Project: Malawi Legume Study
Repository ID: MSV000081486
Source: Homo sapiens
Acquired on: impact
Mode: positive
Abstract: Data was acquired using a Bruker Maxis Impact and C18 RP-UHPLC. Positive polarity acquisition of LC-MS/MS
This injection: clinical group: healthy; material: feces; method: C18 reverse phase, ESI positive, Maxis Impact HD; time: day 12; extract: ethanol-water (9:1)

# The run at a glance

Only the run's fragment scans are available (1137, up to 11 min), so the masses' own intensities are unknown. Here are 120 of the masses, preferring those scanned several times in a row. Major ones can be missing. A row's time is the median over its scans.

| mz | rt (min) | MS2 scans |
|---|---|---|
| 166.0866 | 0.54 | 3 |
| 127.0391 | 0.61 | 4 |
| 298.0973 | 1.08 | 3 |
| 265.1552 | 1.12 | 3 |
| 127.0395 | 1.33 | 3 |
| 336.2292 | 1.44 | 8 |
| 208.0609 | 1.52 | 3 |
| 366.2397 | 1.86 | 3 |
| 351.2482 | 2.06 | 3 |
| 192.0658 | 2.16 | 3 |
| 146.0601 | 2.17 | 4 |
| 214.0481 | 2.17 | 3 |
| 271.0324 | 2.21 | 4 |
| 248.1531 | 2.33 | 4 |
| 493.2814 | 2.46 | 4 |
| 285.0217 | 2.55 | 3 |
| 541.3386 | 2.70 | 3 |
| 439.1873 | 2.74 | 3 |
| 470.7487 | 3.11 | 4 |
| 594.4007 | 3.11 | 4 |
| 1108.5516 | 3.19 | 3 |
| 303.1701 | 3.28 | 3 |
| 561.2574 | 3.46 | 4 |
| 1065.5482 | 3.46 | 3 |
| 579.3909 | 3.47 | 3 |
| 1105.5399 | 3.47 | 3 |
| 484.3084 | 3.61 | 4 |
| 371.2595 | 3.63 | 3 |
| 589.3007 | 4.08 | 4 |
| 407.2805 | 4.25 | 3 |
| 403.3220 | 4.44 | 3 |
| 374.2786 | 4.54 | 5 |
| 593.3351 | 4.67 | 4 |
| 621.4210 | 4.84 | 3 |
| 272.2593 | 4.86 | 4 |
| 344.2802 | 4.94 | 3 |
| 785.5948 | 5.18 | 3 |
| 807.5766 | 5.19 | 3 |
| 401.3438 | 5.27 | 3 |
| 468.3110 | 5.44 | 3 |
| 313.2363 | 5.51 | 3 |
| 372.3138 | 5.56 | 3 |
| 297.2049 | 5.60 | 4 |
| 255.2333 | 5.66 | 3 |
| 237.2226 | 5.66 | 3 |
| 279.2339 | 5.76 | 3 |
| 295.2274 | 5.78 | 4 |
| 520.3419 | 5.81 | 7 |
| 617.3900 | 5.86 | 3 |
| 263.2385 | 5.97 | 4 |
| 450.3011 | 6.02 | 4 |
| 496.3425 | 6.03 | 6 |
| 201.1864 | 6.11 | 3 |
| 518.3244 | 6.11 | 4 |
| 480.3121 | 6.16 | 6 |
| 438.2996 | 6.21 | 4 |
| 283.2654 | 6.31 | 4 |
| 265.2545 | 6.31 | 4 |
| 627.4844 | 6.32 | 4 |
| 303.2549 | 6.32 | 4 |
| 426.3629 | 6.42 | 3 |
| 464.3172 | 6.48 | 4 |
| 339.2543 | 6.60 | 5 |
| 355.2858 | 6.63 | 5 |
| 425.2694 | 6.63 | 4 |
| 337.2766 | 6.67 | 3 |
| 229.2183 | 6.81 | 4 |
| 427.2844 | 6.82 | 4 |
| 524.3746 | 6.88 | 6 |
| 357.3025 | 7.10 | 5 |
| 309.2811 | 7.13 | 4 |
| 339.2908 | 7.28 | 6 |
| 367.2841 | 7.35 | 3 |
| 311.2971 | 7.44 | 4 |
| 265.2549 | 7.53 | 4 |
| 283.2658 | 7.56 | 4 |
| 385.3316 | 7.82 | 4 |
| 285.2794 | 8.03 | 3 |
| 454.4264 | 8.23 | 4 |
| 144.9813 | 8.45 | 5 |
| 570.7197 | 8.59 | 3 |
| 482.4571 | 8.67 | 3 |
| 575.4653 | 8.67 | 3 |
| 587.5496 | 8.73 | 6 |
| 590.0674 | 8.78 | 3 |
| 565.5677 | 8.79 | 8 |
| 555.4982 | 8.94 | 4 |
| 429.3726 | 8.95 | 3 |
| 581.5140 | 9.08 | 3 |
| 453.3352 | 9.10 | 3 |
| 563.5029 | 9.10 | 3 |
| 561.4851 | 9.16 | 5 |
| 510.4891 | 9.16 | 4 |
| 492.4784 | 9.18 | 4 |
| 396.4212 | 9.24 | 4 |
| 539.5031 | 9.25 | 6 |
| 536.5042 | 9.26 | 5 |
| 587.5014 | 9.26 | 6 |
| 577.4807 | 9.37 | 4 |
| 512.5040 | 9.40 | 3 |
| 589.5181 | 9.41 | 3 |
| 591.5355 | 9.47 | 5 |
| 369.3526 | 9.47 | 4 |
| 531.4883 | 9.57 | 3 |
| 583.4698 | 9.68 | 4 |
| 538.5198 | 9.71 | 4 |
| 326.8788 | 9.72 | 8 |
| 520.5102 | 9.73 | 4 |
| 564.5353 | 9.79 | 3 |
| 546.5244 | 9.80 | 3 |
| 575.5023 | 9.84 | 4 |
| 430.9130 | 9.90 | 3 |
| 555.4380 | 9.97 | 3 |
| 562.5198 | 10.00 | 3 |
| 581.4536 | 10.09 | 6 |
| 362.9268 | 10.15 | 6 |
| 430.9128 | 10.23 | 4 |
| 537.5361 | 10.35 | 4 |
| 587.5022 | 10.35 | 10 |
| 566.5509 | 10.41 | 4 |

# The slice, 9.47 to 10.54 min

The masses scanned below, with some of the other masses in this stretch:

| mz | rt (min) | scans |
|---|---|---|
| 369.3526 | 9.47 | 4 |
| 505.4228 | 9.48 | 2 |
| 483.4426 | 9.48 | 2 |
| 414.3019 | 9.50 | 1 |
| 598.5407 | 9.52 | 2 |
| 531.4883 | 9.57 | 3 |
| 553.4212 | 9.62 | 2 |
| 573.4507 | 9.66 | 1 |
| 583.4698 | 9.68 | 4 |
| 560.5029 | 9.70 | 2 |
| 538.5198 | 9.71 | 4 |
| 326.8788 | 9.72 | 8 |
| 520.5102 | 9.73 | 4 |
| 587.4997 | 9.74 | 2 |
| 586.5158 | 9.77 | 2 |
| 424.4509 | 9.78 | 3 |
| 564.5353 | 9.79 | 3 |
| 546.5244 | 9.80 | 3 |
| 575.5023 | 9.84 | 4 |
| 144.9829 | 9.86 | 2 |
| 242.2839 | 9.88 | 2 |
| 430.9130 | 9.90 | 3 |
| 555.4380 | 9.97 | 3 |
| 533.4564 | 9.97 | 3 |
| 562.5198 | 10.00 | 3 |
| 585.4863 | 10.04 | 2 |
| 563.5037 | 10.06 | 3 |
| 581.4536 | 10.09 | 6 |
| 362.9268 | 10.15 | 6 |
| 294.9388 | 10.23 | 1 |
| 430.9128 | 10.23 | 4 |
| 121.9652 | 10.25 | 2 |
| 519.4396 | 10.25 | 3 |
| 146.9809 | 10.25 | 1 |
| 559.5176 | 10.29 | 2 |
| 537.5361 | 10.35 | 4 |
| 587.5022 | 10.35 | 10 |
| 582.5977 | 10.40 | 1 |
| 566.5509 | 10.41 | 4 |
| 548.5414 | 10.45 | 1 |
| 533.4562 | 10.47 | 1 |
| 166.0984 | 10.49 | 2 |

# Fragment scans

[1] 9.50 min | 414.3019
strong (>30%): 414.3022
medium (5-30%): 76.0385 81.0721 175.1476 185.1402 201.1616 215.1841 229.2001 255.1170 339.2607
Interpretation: Ion formula C26H40NO3+; adduct and structure open. A better scan would help confirm this.

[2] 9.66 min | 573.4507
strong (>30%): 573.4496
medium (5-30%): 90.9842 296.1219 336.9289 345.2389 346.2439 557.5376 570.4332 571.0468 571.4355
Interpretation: Tentative composition C34H62NaO5+. Another ion of the same compound would help confirm this.

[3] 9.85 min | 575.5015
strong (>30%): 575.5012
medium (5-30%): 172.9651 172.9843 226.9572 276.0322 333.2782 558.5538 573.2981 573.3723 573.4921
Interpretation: Unknown.

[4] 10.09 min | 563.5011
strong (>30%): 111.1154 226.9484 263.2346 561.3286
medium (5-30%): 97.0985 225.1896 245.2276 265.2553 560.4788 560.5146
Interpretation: No annotation.

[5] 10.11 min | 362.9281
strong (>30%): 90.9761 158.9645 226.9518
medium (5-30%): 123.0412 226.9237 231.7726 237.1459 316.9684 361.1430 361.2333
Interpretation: Reads as salt cluster ion.

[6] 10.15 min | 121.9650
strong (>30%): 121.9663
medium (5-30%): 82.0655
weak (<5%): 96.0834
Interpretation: Reads as inorganic or metal-containing ion. A better scan would help confirm this.

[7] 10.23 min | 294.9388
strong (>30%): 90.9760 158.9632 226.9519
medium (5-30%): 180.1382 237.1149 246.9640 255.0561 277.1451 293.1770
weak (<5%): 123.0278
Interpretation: Reads as salt cluster ion.

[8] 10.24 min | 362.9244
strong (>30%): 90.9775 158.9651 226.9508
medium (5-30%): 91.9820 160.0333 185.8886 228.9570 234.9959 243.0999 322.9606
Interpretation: Reads as salt cluster ion.

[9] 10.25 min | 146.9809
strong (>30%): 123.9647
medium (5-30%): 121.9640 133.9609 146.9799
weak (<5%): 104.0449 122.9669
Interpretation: Reads as inorganic or metal-containing ion.

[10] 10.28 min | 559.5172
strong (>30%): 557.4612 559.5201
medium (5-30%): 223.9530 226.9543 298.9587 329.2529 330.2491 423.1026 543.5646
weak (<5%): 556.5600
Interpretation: Tentative composition C34H68N2NaO2+. Another ion of the same compound would help confirm this.

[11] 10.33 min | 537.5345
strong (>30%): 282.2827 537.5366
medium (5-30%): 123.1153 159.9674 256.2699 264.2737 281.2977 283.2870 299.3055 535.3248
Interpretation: Tentatively N-[2-(hexadecanoylamino)ethyl]hexadecanamide, CCCCCCCCCCCCCCCC(=O)NCCNC(=O)CCCCCCCCCCCCCCC or a related isomer (C34H68N2O2, [M+H]+). A better scan would help confirm this.
Assigned peaks:
  281.2977 C18H37N2+
  282.2827 C18H36NO+
  299.3055 C18H39N2O+
  537.5366 C34H69N2O2+ precursor

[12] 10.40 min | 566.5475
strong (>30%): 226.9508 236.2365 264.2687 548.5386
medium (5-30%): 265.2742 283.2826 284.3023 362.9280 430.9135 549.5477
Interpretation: Precursor loses H2O to 548.5386.

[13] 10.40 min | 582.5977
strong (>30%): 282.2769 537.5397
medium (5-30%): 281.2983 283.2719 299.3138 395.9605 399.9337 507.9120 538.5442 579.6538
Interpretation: Tentative composition C36H76N3O2+. A better scan would help confirm this.

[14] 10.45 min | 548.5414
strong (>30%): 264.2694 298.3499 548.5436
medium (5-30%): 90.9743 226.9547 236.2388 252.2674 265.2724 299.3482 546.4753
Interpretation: Tentative composition C36H70NO2+. Likely class: Sphingolipids.
Assigned peaks:
  236.2388 C16H30N+
  264.2694 C18H34N+
  298.3499 C20H44N+
  548.5436 C36H70NO2+ precursor

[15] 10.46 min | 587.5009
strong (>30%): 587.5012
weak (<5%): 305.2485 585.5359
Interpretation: Tentative composition C36H68NaO4+. Another ion of the same compound would help confirm this.

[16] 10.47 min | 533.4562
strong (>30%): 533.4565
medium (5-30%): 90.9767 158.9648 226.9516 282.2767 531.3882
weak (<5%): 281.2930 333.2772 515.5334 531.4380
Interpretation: Tentative composition C29H61N2O6+. A better scan would help confirm this.

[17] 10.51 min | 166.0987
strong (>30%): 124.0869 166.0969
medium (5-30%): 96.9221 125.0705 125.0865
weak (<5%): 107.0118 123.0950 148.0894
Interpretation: Ranked ion formulas (unconfirmed): C8H12N3O+ 0.89. Top candidate: [M+H]+ of C8H11N3O. If C8H12N3O+: fragments: 125.0705 C6H9N2O+, 124.0869 C6H10N3+. Precursor loses C2H2O to 124.0869.

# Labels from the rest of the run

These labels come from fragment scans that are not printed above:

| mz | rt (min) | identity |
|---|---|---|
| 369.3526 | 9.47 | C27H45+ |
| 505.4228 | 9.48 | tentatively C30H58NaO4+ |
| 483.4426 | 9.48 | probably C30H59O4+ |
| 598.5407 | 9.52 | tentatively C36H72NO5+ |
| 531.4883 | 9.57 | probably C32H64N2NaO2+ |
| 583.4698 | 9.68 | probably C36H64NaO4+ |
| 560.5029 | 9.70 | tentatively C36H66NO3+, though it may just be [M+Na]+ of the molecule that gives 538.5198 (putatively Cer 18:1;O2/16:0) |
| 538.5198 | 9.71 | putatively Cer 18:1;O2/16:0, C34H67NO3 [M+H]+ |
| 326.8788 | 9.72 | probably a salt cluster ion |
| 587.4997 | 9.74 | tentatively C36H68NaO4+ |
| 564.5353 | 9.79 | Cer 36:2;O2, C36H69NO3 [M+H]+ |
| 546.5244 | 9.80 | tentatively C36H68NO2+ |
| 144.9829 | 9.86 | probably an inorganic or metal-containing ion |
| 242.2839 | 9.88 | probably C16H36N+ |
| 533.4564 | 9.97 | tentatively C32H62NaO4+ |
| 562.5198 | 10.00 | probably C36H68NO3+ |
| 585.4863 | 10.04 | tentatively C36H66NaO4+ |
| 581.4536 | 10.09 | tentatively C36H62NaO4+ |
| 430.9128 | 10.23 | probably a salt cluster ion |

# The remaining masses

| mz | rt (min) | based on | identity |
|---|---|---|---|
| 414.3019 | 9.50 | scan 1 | probably C26H40NO3+ |
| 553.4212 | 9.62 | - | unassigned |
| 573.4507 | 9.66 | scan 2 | tentatively C34H62NaO5+ |
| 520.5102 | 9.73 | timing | probably [M+H-H2O]+ of the molecule that gives 538.5198 (putatively Cer 18:1;O2/16:0) |
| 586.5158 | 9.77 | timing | probably [M+Na]+ of the molecule that gives 564.5353 (Cer 36:2;O2) |
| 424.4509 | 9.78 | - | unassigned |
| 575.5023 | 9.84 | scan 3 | unassigned |
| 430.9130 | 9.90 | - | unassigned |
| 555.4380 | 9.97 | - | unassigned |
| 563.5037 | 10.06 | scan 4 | unassigned |
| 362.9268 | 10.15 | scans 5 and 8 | probably a salt cluster ion |
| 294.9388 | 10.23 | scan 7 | probably a salt cluster ion |
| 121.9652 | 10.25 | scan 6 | probably an inorganic or metal-containing ion |
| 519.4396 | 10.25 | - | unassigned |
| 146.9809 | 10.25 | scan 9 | probably an inorganic or metal-containing ion |
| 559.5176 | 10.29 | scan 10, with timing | probably [M+Na]+ of the molecule that gives 537.5361 (tentatively N-[2-(hexadecanoylamino)ethyl]hexadecanamide or an isomer), usually a lab contaminant |
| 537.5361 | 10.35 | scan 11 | tentatively N-[2-(hexadecanoylamino)ethyl]hexadecanamide or an isomer, C34H68N2O2 [M+H]+, usually a lab contaminant |
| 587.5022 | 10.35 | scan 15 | tentatively C36H68NaO4+ |
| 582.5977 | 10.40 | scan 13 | tentatively C36H76N3O2+ |
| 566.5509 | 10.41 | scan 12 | unassigned |
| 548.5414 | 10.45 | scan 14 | tentatively C36H70NO2+ |
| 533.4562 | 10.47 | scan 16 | tentatively C29H61N2O6+ |
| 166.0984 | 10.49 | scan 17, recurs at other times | unassigned (perhaps background, or a peak's tail) |

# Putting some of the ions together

- At 9.71 min, 2 masses probably come from one molecule, putatively Cer 18:1;O2/16:0 (C34H67NO3): 538.5198 [M+H]+ and 520.5102 [M+H-H2O]+.
- At 9.79 min, 2 masses probably come from one molecule, Cer 36:2;O2 (C36H69NO3): 564.5353 [M+H]+ and 586.5158 [M+Na]+.
- At 10.35 min, 2 masses probably come from one molecule, tentatively N-[2-(hexadecanoylamino)ethyl]hexadecanamide or an isomer (C34H68N2O2), usually a lab contaminant: 537.5361 [M+H]+ and 559.5176 [M+Na]+.